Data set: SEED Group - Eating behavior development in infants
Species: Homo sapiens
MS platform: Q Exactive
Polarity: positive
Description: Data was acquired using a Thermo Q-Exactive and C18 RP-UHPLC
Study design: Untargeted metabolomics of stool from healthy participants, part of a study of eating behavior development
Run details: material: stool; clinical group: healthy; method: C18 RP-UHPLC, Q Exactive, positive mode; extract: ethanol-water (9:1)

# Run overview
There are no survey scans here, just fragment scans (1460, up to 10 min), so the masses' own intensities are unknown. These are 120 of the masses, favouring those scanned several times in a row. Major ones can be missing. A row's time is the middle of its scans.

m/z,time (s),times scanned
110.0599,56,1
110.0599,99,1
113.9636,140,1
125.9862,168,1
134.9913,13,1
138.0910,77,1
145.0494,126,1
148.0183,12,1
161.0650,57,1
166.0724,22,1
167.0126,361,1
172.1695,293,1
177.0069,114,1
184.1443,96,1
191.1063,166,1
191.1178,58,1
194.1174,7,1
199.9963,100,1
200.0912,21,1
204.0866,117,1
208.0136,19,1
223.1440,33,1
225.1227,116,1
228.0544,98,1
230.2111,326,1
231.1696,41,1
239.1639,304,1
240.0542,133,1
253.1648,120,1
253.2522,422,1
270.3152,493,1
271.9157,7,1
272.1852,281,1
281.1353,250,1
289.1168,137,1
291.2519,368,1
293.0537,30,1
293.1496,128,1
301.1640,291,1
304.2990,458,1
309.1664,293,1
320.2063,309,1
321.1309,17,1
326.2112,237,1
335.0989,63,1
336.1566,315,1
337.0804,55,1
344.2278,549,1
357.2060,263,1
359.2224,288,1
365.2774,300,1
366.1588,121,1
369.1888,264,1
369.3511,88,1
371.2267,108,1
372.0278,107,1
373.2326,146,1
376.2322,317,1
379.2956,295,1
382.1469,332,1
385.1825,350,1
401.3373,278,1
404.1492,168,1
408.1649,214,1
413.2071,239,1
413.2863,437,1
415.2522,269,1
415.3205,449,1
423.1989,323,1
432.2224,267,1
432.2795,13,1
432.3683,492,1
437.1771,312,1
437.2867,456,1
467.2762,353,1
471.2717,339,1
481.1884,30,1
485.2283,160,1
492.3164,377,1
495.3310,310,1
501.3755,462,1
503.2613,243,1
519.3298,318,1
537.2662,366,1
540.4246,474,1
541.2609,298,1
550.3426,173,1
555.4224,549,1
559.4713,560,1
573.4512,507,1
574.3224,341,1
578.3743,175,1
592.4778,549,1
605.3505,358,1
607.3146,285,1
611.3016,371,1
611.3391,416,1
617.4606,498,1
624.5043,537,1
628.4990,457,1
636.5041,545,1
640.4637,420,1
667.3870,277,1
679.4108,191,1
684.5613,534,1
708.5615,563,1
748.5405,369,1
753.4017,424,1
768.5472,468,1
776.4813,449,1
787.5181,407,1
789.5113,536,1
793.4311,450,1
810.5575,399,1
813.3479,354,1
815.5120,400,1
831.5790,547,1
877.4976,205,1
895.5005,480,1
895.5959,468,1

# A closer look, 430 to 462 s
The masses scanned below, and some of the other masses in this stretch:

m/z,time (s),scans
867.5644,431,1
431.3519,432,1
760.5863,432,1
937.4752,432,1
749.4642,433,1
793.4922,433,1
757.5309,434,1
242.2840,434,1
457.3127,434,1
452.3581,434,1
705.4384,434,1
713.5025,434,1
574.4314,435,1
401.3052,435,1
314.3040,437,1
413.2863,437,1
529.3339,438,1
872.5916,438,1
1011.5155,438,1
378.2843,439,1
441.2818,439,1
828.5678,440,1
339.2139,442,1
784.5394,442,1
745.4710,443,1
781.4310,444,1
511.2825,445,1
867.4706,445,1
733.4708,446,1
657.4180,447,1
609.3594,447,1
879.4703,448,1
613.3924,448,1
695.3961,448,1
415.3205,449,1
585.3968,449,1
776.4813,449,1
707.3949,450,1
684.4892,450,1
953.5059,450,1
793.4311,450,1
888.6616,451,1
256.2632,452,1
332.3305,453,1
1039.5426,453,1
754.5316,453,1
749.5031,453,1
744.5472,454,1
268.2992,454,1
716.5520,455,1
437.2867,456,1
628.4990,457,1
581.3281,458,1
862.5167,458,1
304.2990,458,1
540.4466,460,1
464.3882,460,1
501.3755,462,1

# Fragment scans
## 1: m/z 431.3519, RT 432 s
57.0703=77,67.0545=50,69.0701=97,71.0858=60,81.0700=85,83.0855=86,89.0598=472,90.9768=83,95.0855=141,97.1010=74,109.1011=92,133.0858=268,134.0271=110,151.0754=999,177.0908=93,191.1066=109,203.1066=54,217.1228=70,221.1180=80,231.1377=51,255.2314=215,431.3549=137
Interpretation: Best ion formula, uncertain: C28H47O3+. A better scan would help confirm this. Confidence 0.87.
Candidates for C28H46O3 [M+H]+, with the chance of each: Cc1c(O)cc2c(c1C)OC(C)(CCCC(C)CCCC(C)CCC1OC1(C)C)CC2 (in silico), p=8%; Cc1cc(O)c(C)c2c1OC(C)(CCCC(C)CCCC(C)CCC1OC1(C)C)CC2 (in silico), p=4%; other, p=88%
Fragment ions: 431.3549 C28H47O3+ precursor; 255.2314 C16H31O2+; 231.1377 C15H19O2+; 221.1180 C13H17O3+; 217.1228 C14H17O2+; 203.1066 C13H15O2+; 191.1066 C12H15O2+; 177.0908 C11H13O2+; 151.0754 C9H11O2+; 109.1011 C8H13+; 97.1010 C7H13+; 95.0855 C7H11+; 83.0855 C6H11+; 81.0700 C6H9+; 71.0858 C5H11+; 69.0701 C5H9+; 67.0545 C5H7+; 57.0703 C4H9+

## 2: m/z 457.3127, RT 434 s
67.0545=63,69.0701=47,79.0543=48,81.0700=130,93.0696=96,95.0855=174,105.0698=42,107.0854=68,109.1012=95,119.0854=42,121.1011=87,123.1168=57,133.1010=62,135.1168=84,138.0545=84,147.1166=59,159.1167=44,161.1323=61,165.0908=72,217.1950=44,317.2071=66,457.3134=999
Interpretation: [M+Na]+ of C23H46O7; a weak lead is CCCCCCCCCCCC(=O)OCCOCCOCCOCCOCCOC or something close to it. Another ion of the same compound would help confirm this. Confidence 0.51.
Fragment ions: 457.3134 C23H46NaO7+ precursor; 217.1950 C16H25+; 165.0908 C10H13O2+; 161.1323 C12H17+; 159.1167 C12H15+; 147.1166 C11H15+; 135.1168 C10H15+; 123.1168 C9H15+; 121.1011 C9H13+; 119.0854 C9H11+; 109.1012 C8H13+; 107.0854 C8H11+; 105.0698 C8H9+; 95.0855 C7H11+; 93.0696 C7H9+; 81.0700 C6H9+; 79.0543 C6H7+; 69.0701 C5H9+; 67.0545 C5H7+

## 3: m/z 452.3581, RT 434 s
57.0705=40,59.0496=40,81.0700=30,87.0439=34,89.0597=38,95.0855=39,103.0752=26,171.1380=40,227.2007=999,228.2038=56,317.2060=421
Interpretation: Comes out with scan 2, and together they fit one molecule, C23H46O7, as [M+Na]+ there and [M+NH4]+ here. [M+NH4]+ of C23H46O7; a weak lead is CCCCCCCCCCCC(=O)OCCOCCOCCOCCOCCOC or something close to it. Confidence 0.54.
Fragment ions: 227.2007 C14H27O2+; 171.1380 C10H19O2+; 57.0705 C4H9+

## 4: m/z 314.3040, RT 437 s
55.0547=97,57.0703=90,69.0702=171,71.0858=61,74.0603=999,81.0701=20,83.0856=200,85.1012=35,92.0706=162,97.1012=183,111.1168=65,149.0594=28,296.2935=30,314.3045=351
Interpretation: The ion is C19H40NO2+. Confidence 0.93.
Fragment ions: 314.3045 C19H40NO2+ precursor; 111.1168 C8H15+; 97.1012 C7H13+; 92.0706 C3H10NO2+; 83.0856 C6H11+; 74.0603 C3H8NO+; 71.0858 C5H11+; 69.0702 C5H9+; 57.0703 C4H9+; 55.0547 C4H7+

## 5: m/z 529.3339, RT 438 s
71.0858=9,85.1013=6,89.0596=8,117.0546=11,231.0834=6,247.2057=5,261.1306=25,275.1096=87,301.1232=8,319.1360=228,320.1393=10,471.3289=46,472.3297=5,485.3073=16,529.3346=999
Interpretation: Likely formula C26H50O9 ([M+Na]+, ion C26H50NaO9+). Confidence 0.97.
Candidates for C26H50O9 [M+Na]+, with the chance of each: CCCCCCCCCCCCCC(=O)OCCOCCOCCOCCOCCOCC(=O)O (in silico), p=22%; other, p=78%
Fragment ions: 529.3346 C26H50NaO9+ precursor; 485.3073 C24H46NaO8+; 471.3289 C24H48NaO7+; 319.1360 C12H24NaO8+; 275.1096 C10H20NaO7+; 261.1306 C10H22NaO6+; 117.0546 C5H9O3+

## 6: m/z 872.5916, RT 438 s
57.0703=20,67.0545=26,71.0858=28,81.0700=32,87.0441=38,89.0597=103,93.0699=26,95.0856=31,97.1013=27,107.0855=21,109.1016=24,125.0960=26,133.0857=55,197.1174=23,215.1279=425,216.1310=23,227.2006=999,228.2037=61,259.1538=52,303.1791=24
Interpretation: Likely formula C43H82O16 ([M+NH4]+, ion C43H86NO16+). Confidence 0.75.
Candidates for C43H82O16 [M+NH4]+, with the chance of each: CCCCCCCCCCCC(=O)OCCOCCOCCOCCOCCOCCOCCOCCOCCOCCOCCOC(=O)CCCCCCCC(=O)O (in silico), p=15%; other, p=85%
Fragment ions: 259.1538 C13H23O5+; 227.2006 C14H27O2+; 215.1279 C11H19O4+; 89.0597 C4H9O2+

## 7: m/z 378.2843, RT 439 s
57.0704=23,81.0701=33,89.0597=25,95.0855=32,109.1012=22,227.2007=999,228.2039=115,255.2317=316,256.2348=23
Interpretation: Likely formula C19H36O6 ([M+NH4]+, ion C19H40NO6+). Confidence 0.93.
Candidates for C19H36O6 [M+NH4]+, with the chance of each: 3-[2-(2-dodecanoyloxyethoxy)ethoxy]propanoic acid, CCCCCCCCCCCC(=O)OCCOCCOCCC(=O)O, p=33%; 2-[2-(2-methoxy-2-oxoethoxy)ethoxy]ethyl dodecanoate, CCCCCCCCCCCC(=O)OCCOCCOCC(=O)OC, p=13%; other, p=54%
Fragment ions: 255.2317 C16H31O2+; 227.2007 C14H27O2+

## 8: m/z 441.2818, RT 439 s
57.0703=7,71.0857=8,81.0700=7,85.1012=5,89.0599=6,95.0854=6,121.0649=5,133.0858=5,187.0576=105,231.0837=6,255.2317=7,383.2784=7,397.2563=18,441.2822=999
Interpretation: Likely formula C22H42O7 ([M+Na]+, ion C22H42NaO7+). Confidence 0.94.
Fragment ions: 441.2822 C22H42NaO7+ precursor; 255.2317 C16H31O2+; 231.0837 C8H16NaO6+; 187.0576 C6H12NaO5+; 121.0649 C8H9O+; 95.0854 C7H11+; 89.0599 C4H9O2+; 85.1012 C6H13+; 81.0700 C6H9+; 71.0857 C5H11+; 57.0703 C4H9+

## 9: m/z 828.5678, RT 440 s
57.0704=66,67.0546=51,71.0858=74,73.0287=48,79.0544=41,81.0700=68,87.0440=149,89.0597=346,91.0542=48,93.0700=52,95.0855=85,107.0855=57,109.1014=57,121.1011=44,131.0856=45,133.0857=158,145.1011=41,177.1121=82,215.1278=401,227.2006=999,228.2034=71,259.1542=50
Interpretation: Likely formula C41H78O15 ([M+NH4]+, ion C41H82NO15+). Confidence 0.92.
Candidates for C41H78O15 [M+NH4]+, with the chance of each: CCCCCCCCCCCC(=O)OCCOCCOCCOCCOCCOCCOCCOCCOCCOCCOC(=O)CCCCCCCC(=O)O (in silico), p=15%; other, p=85%
Fragment ions: 259.1542 C13H23O5+; 227.2006 C14H27O2+; 215.1278 C11H19O4+; 177.1121 C8H17O4+; 145.1011 C11H13+; 131.0856 C10H11+; 121.1011 C9H13+; 109.1014 C8H13+; 107.0855 C8H11+; 95.0855 C7H11+; 93.0700 C7H9+; 91.0542 C7H7+; 89.0597 C4H9O2+; 87.0440 C4H7O2+; 81.0700 C6H9+; 79.0544 C6H7+; 73.0287 C3H5O2+; 71.0858 C5H11+; 67.0546 C5H7+; 57.0704 C4H9+

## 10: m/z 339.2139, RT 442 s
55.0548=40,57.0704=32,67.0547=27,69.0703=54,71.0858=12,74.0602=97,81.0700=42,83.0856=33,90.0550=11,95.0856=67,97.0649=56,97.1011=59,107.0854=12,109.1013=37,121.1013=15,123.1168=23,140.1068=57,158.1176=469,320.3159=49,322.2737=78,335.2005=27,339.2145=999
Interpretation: The ion is C17H32NaO5+. Another ion of the same compound would help confirm this.

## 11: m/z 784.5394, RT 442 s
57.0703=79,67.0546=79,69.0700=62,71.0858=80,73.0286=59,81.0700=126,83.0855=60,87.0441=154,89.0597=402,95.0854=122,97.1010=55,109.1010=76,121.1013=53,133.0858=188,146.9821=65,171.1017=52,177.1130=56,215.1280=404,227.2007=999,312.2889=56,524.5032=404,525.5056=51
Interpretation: The ion is C39H78NO14+. Confidence 0.94.
Fragment ions: 524.5032 C33H66NO3+; 312.2889 C19H38NO2+; 227.2007 C14H27O2+; 215.1280 C11H19O4+; 177.1130 C8H17O4+; 171.1017 C9H15O3+; 121.1013 C9H13+; 109.1010 C8H13+; 97.1010 C7H13+; 95.0854 C7H11+; 89.0597 C4H9O2+; 87.0441 C4H7O2+; 83.0855 C6H11+; 81.0700 C6H9+; 73.0286 C3H5O2+; 71.0858 C5H11+; 69.0700 C5H9+; 67.0546 C5H7+; 57.0703 C4H9+

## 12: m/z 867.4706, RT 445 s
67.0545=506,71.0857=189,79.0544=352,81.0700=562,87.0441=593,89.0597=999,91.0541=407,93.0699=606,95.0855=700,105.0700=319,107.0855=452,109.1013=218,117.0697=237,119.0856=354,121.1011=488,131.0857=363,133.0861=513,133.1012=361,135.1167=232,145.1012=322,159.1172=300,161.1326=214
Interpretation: Likely formula C43H72O16 ([M+Na]+, ion C43H72NaO16+). Another ion of the same compound would help confirm this. Confidence 0.73.
Fragment ions: 161.1326 C12H17+; 159.1172 C12H15+; 145.1012 C11H13+; 135.1167 C10H15+; 131.0857 C10H11+; 121.1011 C9H13+; 119.0856 C9H11+; 117.0697 C9H9+; 109.1013 C8H13+; 107.0855 C8H11+; 105.0700 C8H9+; 95.0855 C7H11+; 93.0699 C7H9+; 91.0541 C7H7+; 89.0597 C4H9O2+; 87.0441 C4H7O2+; 81.0700 C6H9+; 79.0544 C6H7+; 71.0857 C5H11+; 67.0545 C5H7+

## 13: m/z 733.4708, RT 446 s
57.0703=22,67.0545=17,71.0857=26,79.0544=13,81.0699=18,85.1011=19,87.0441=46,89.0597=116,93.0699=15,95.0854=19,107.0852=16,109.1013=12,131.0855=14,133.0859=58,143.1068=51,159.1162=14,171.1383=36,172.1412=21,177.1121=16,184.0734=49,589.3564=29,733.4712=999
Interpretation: Low-mass fragments fit 171.1383 C10H19O2+, 159.1162 C12H15+, 143.1068 C8H15O2+, 131.0855 C10H11+, 109.1013 C8H13+, 107.0852 C8H11+, 95.0854 C7H11+, 93.0699 C7H9+, 89.0597 C4H9O2+, 87.0441 C4H7O2+, 85.1011 C6H13+, 81.0699 C6H9+, 79.0544 C6H7+, 71.0857 C5H11+, 67.0545 C5H7+, 57.0703 C4H9+. Tentative formulas, best first: C38H69O13+ 0.19. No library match.

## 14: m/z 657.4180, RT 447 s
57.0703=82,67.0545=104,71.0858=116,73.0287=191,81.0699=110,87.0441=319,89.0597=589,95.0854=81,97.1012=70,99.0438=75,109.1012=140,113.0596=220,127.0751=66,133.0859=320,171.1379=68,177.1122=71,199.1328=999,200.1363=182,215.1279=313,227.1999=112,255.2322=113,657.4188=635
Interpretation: Likely formula C33H62O11 ([M+Na]+, ion C33H62NaO11+). Another ion of the same compound would help confirm this. Confidence 0.80.
Fragment ions: 657.4188 C33H62NaO11+ precursor; 255.2322 C16H31O2+; 227.1999 C14H27O2+; 215.1279 C11H19O4+; 199.1328 C11H19O3+; 177.1122 C8H17O4+; 171.1379 C10H19O2+; 127.0751 C7H11O2+; 113.0596 C6H9O2+; 109.1012 C8H13+; 99.0438 C5H7O2+; 97.1012 C7H13+; 95.0854 C7H11+; 89.0597 C4H9O2+; 87.0441 C4H7O2+; 81.0699 C6H9+; 73.0287 C3H5O2+; 71.0858 C5H11+; 67.0545 C5H7+; 57.0703 C4H9+

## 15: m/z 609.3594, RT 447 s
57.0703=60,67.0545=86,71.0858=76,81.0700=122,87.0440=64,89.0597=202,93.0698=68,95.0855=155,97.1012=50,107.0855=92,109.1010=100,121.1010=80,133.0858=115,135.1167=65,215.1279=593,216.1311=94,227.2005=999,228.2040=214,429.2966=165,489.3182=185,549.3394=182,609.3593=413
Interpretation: Neutral losses: C2H4O2 to 549.3394, C6H12O6 to 429.2966. Low-mass fragments fit 135.1167 C10H15+, 121.1010 C9H13+, 109.1010 C8H13+, 107.0855 C8H11+, 95.0855 C7H11+, 93.0698 C7H9+, 89.0597 C4H9O2+, 87.0440 C4H7O2+, 81.0700 C6H9+, 71.0858 C5H11+, 67.0545 C5H7+, 57.0703 C4H9+. Tentative formulas, best first: C28H53N2O12+ 0.12. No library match.

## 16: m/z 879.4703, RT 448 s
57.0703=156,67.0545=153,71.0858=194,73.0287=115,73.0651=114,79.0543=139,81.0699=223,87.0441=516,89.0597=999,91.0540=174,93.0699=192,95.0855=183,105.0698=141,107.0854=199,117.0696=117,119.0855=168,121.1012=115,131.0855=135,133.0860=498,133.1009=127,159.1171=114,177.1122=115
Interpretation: Best ion formula, uncertain: C44H72NaO16+. Another ion of the same compound would help confirm this. Confidence 0.67.
Fragment ions: 177.1122 C8H17O4+; 159.1171 C12H15+; 131.0855 C10H11+; 121.1012 C9H13+; 119.0855 C9H11+; 117.0696 C9H9+; 107.0854 C8H11+; 105.0698 C8H9+; 95.0855 C7H11+; 93.0699 C7H9+; 91.0540 C7H7+; 89.0597 C4H9O2+; 87.0441 C4H7O2+; 81.0699 C6H9+; 79.0543 C6H7+; 73.0651 C4H9O+; 73.0287 C3H5O2+; 71.0858 C5H11+; 67.0545 C5H7+; 57.0703 C4H9+

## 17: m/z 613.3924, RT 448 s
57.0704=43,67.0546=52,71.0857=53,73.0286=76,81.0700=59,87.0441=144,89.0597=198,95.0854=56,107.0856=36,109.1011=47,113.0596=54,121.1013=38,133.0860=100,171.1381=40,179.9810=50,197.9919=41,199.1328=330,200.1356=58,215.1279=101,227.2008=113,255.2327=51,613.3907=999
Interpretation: Low-mass fragments fit 171.1381 C10H19O2+, 121.1013 C9H13+, 113.0596 C6H9O2+, 109.1011 C8H13+, 107.0856 C8H11+, 95.0854 C7H11+, 89.0597 C4H9O2+, 87.0441 C4H7O2+, 81.0700 C6H9+, 73.0286 C3H5O2+, 71.0857 C5H11+, 67.0546 C5H7+, 57.0704 C4H9+. Tentative formulas, best first: C33H57O10+ 0.27. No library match.

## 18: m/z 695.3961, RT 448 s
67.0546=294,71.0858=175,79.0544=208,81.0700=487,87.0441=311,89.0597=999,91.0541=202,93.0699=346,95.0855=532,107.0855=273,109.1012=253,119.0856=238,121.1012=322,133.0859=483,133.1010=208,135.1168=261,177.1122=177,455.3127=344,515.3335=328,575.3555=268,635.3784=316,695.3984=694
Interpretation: Neutral losses: C6H12O6 to 515.3335. Low-mass fragments fit 135.1168 C10H15+, 121.1012 C9H13+, 119.0856 C9H11+, 109.1012 C8H13+, 107.0855 C8H11+, 95.0855 C7H11+, 93.0699 C7H9+, 91.0541 C7H7+, 89.0597 C4H9O2+, 87.0441 C4H7O2+, 81.0700 C6H9+, 79.0544 C6H7+, 71.0858 C5H11+, 67.0546 C5H7+. Tentative formulas, best first: C35H60NaO12+ 0.20; C32H59N2O14+ 0.11. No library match.

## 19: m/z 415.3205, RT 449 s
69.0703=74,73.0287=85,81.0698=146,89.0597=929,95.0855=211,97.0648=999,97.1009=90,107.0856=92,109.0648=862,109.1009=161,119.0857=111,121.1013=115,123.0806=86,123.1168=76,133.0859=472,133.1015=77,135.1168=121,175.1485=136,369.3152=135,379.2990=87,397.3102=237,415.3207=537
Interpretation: Likely formula C27H42O3 ([M+H]+, ion C27H43O3+). Confidence 0.97. Class: Steroids and steroid derivatives.
Candidates for C27H42O3 [M+H]+, with the chance of each: Delta4-dafachronate, CC(CCCC(C)C1CCC2C3CCC4=CC(=O)CCC4(C)C3CCC12C)C(=O)O, p=26%; other, p=74%
Fragment ions: 415.3207 C27H43O3+ precursor; 397.3102 C27H41O2+; 379.2990 C27H39O+; 369.3152 C26H41O+; 175.1485 C13H19+; 135.1168 C10H15+; 123.1168 C9H15+; 123.0806 C8H11O+; 121.1013 C9H13+; 119.0857 C9H11+; 109.1009 C8H13+; 109.0648 C7H9O+; 107.0856 C8H11+; 97.1009 C7H13+; 97.0648 C6H9O+; 95.0855 C7H11+; 81.0698 C6H9+; 73.0287 C3H5O2+; 69.0703 C5H9+

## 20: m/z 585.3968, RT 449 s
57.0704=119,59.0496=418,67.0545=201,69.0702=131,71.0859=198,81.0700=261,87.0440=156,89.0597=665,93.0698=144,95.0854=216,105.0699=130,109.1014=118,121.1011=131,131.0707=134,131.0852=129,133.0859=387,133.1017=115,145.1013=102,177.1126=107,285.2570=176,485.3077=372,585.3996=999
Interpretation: Best ion formula, uncertain: C30H58NaO9+. The call may need more than this one scan. Confidence 0.59.
Candidates for C30H58O9 [M+Na]+, with the chance of each: CCCCCCCCCCCCCCCCCC(=O)OCCOCCOCCOCCOCCOCC(=O)O, p=35%; other, p=65%
Fragment ions: 585.3996 C30H58NaO9+ precursor; 485.3077 C24H46NaO8+; 285.2570 C21H33+; 177.1126 C8H17O4+; 145.1013 C11H13+; 131.0852 C10H11+; 131.0707 C6H11O3+; 121.1011 C9H13+; 109.1014 C8H13+; 105.0699 C8H9+; 95.0854 C7H11+; 93.0698 C7H9+; 89.0597 C4H9O2+; 87.0440 C4H7O2+; 81.0700 C6H9+; 71.0859 C5H11+; 69.0702 C5H9+; 67.0545 C5H7+; 59.0496 C3H7O+; 57.0704 C4H9+

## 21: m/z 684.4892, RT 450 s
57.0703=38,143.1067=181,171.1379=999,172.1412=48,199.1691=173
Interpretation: Likely formula C34H66O12 ([M+NH4]+, ion C34H70NO12+). Confidence 0.99. Class: Fatty Acyls.
Candidates for C34H66O12 [M+NH4]+, with the chance of each: CCCCCCCC(=O)OCCOCCOCCOCCOCCOCCOCCOCCOCCOC(=O)CCCCCCC, p=43%; CCCCCCCCCC(=O)OCCOCCOCCOCCOCCOCCOCCOCCOCCOC(=O)CCCCC, p=36%; CCCCCCCC(=O)OCCOCCOCCOCCOCCOCCOCCOCCOCCOC(=O)C(CC)CCCC, p=3%; other, p=18%
Fragment ions: 199.1691 C12H23O2+; 171.1379 C10H19O2+; 143.1067 C8H15O2+

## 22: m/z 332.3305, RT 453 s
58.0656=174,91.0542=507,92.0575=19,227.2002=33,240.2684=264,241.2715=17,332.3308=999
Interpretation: The ion is C23H42N+. Confidence 1.00.
Fragment ions: 332.3308 C23H42N+ precursor; 240.2684 C16H34N+; 91.0542 C7H7+; 58.0656 C3H8N+

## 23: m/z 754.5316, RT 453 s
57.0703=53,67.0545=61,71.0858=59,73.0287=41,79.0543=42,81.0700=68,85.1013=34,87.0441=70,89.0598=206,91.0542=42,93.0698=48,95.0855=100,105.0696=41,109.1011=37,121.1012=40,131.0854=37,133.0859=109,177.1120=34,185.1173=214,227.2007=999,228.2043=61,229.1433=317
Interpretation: Likely formula C38H72O13 ([M+NH4]+, ion C38H76NO13+). Confidence 0.93.
Candidates for C38H72O13 [M+NH4]+, with the chance of each: CCCCCCCCCCCC(=O)OCCOCCOCCOCCOCCOCCOCCOCCOC(=O)CCCCCCCCC(=O)O (in silico), p=18%; other, p=82%
Fragment ions: 229.1433 C12H21O4+; 227.2007 C14H27O2+; 185.1173 C10H17O3+; 105.0696 C8H9+; 95.0855 C7H11+; 93.0698 C7H9+; 91.0542 C7H7+; 89.0598 C4H9O2+; 87.0441 C4H7O2+; 81.0700 C6H9+; 79.0543 C6H7+; 73.0287 C3H5O2+; 71.0858 C5H11+; 67.0545 C5H7+; 57.0703 C4H9+

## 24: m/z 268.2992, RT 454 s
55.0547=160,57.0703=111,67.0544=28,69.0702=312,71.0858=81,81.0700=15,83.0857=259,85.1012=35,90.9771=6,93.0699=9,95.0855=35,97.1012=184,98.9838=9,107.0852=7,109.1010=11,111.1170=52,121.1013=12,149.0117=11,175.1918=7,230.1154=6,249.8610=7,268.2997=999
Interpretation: The ion is C18H38N+. Confidence 1.00.
Fragment ions: 268.2997 C18H38N+ precursor; 111.1170 C8H15+; 97.1012 C7H13+; 95.0855 C7H11+; 85.1012 C6H13+; 83.0857 C6H11+; 81.0700 C6H9+; 71.0858 C5H11+; 69.0702 C5H9+; 67.0544 C5H7+; 57.0703 C4H9+; 55.0547 C4H7+

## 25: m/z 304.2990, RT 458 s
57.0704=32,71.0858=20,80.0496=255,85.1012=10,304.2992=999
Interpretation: Cetylpyridinium, CCCCCCCCCCCCCCCC[n+]1ccccc1 or a close isomer (C21H38N, [M]+). Confidence 0.98.
Fragment ions: 304.2992 C21H38N+ precursor; 85.1012 C6H13+; 80.0496 C5H6N+; 71.0858 C5H11+; 57.0704 C4H9+

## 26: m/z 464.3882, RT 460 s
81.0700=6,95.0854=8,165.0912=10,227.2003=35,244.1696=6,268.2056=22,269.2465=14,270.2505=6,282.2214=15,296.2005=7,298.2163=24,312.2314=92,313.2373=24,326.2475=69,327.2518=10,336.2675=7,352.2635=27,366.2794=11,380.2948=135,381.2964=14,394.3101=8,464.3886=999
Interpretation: Likely formula C32H49NO ([M+H]+, ion C32H50NO+). Confidence 0.72.
Fragment ions: 464.3886 C32H50NO+ precursor; 394.3101 C27H40NO+; 380.2948 C26H38NO+; 366.2794 C25H36NO+; 352.2635 C24H34NO+; 336.2675 C24H34N+; 326.2475 C22H32NO+; 312.2314 C21H30NO+; 298.2163 C20H28NO+; 296.2005 C20H26NO+; 282.2214 C20H28N+; 268.2056 C19H26N+; 244.1696 C16H22NO+; 95.0854 C7H11+; 81.0700 C6H9+

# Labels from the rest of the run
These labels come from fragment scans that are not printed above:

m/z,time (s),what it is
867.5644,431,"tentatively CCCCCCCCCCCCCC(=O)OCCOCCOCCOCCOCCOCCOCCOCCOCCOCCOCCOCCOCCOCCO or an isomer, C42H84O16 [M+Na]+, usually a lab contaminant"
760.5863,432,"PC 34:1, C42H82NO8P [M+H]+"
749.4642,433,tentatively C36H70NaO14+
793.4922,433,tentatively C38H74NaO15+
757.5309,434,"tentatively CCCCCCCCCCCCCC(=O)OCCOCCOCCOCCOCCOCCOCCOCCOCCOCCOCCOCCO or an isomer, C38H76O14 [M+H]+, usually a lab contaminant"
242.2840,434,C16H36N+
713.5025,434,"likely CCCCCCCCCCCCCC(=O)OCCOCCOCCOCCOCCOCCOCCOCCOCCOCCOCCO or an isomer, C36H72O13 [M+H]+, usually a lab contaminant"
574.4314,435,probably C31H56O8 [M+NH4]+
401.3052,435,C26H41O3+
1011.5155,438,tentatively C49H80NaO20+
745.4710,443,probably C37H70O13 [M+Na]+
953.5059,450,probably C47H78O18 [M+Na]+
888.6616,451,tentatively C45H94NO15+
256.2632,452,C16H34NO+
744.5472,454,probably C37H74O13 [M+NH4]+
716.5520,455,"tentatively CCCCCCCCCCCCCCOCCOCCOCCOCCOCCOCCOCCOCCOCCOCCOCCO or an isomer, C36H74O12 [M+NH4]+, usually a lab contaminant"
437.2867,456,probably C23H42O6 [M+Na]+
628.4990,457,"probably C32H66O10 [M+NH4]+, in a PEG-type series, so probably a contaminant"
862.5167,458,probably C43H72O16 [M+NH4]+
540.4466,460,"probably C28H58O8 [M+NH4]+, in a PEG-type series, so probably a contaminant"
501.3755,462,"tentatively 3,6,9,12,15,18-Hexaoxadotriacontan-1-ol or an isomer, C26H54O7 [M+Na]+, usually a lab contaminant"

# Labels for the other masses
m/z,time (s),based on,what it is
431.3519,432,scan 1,tentatively C28H47O3+
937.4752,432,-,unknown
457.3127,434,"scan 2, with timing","probably [M+Na]+ of the molecule that gives 452.3581 (tentatively CCCCCCCCCCCC(=O)OCCOCCOCCOCCOCCOC or an isomer), usually a lab contaminant"
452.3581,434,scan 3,"tentatively CCCCCCCCCCCC(=O)OCCOCCOCCOCCOCCOC or an isomer, C23H46O7 [M+NH4]+, usually a lab contaminant"
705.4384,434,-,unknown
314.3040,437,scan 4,C19H40NO2+
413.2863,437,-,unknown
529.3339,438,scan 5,probably C26H50O9 [M+Na]+
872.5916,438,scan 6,probably C43H82O16 [M+NH4]+
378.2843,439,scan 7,probably C19H36O6 [M+NH4]+
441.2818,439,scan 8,probably C22H42O7 [M+Na]+
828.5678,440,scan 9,probably C41H78O15 [M+NH4]+
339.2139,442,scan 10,probably C17H32NaO5+
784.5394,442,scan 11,C39H78NO14+
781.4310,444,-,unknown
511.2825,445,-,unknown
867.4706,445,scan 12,probably C43H72O16 [M+Na]+
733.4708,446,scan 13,unknown
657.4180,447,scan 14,probably C33H62O11 [M+Na]+
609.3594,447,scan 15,unknown
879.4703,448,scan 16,tentatively C44H72NaO16+
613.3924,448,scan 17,unknown
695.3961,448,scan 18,unknown
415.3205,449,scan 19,probably C27H42O3 [M+H]+
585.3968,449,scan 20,tentatively C30H58NaO9+
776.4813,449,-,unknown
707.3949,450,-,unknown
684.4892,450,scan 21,probably C34H66O12 [M+NH4]+
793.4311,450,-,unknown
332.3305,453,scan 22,C23H42N+
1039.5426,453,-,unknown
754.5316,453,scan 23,probably C38H72O13 [M+NH4]+
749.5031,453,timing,probably [M+Na]+ of the molecule that gives 744.5472 (C37H74O13)
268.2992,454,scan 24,C18H38N+
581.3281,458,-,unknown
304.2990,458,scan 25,"Cetylpyridinium or an isomer, C21H38N [M]+, usually a lab contaminant"
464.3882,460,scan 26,probably C32H49NO [M+H]+

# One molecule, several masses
- At 434 s, 2 masses probably come from one molecule, tentatively CCCCCCCCCCCC(=O)OCCOCCOCCOCCOCCOC or an isomer (C23H46O7), usually a lab contaminant: 452.3581 [M+NH4]+ and 457.3127 [M+Na]+.
- At 454 s, 2 masses probably come from one molecule, C37H74O13: 744.5472 [M+NH4]+ and 749.5031 [M+Na]+.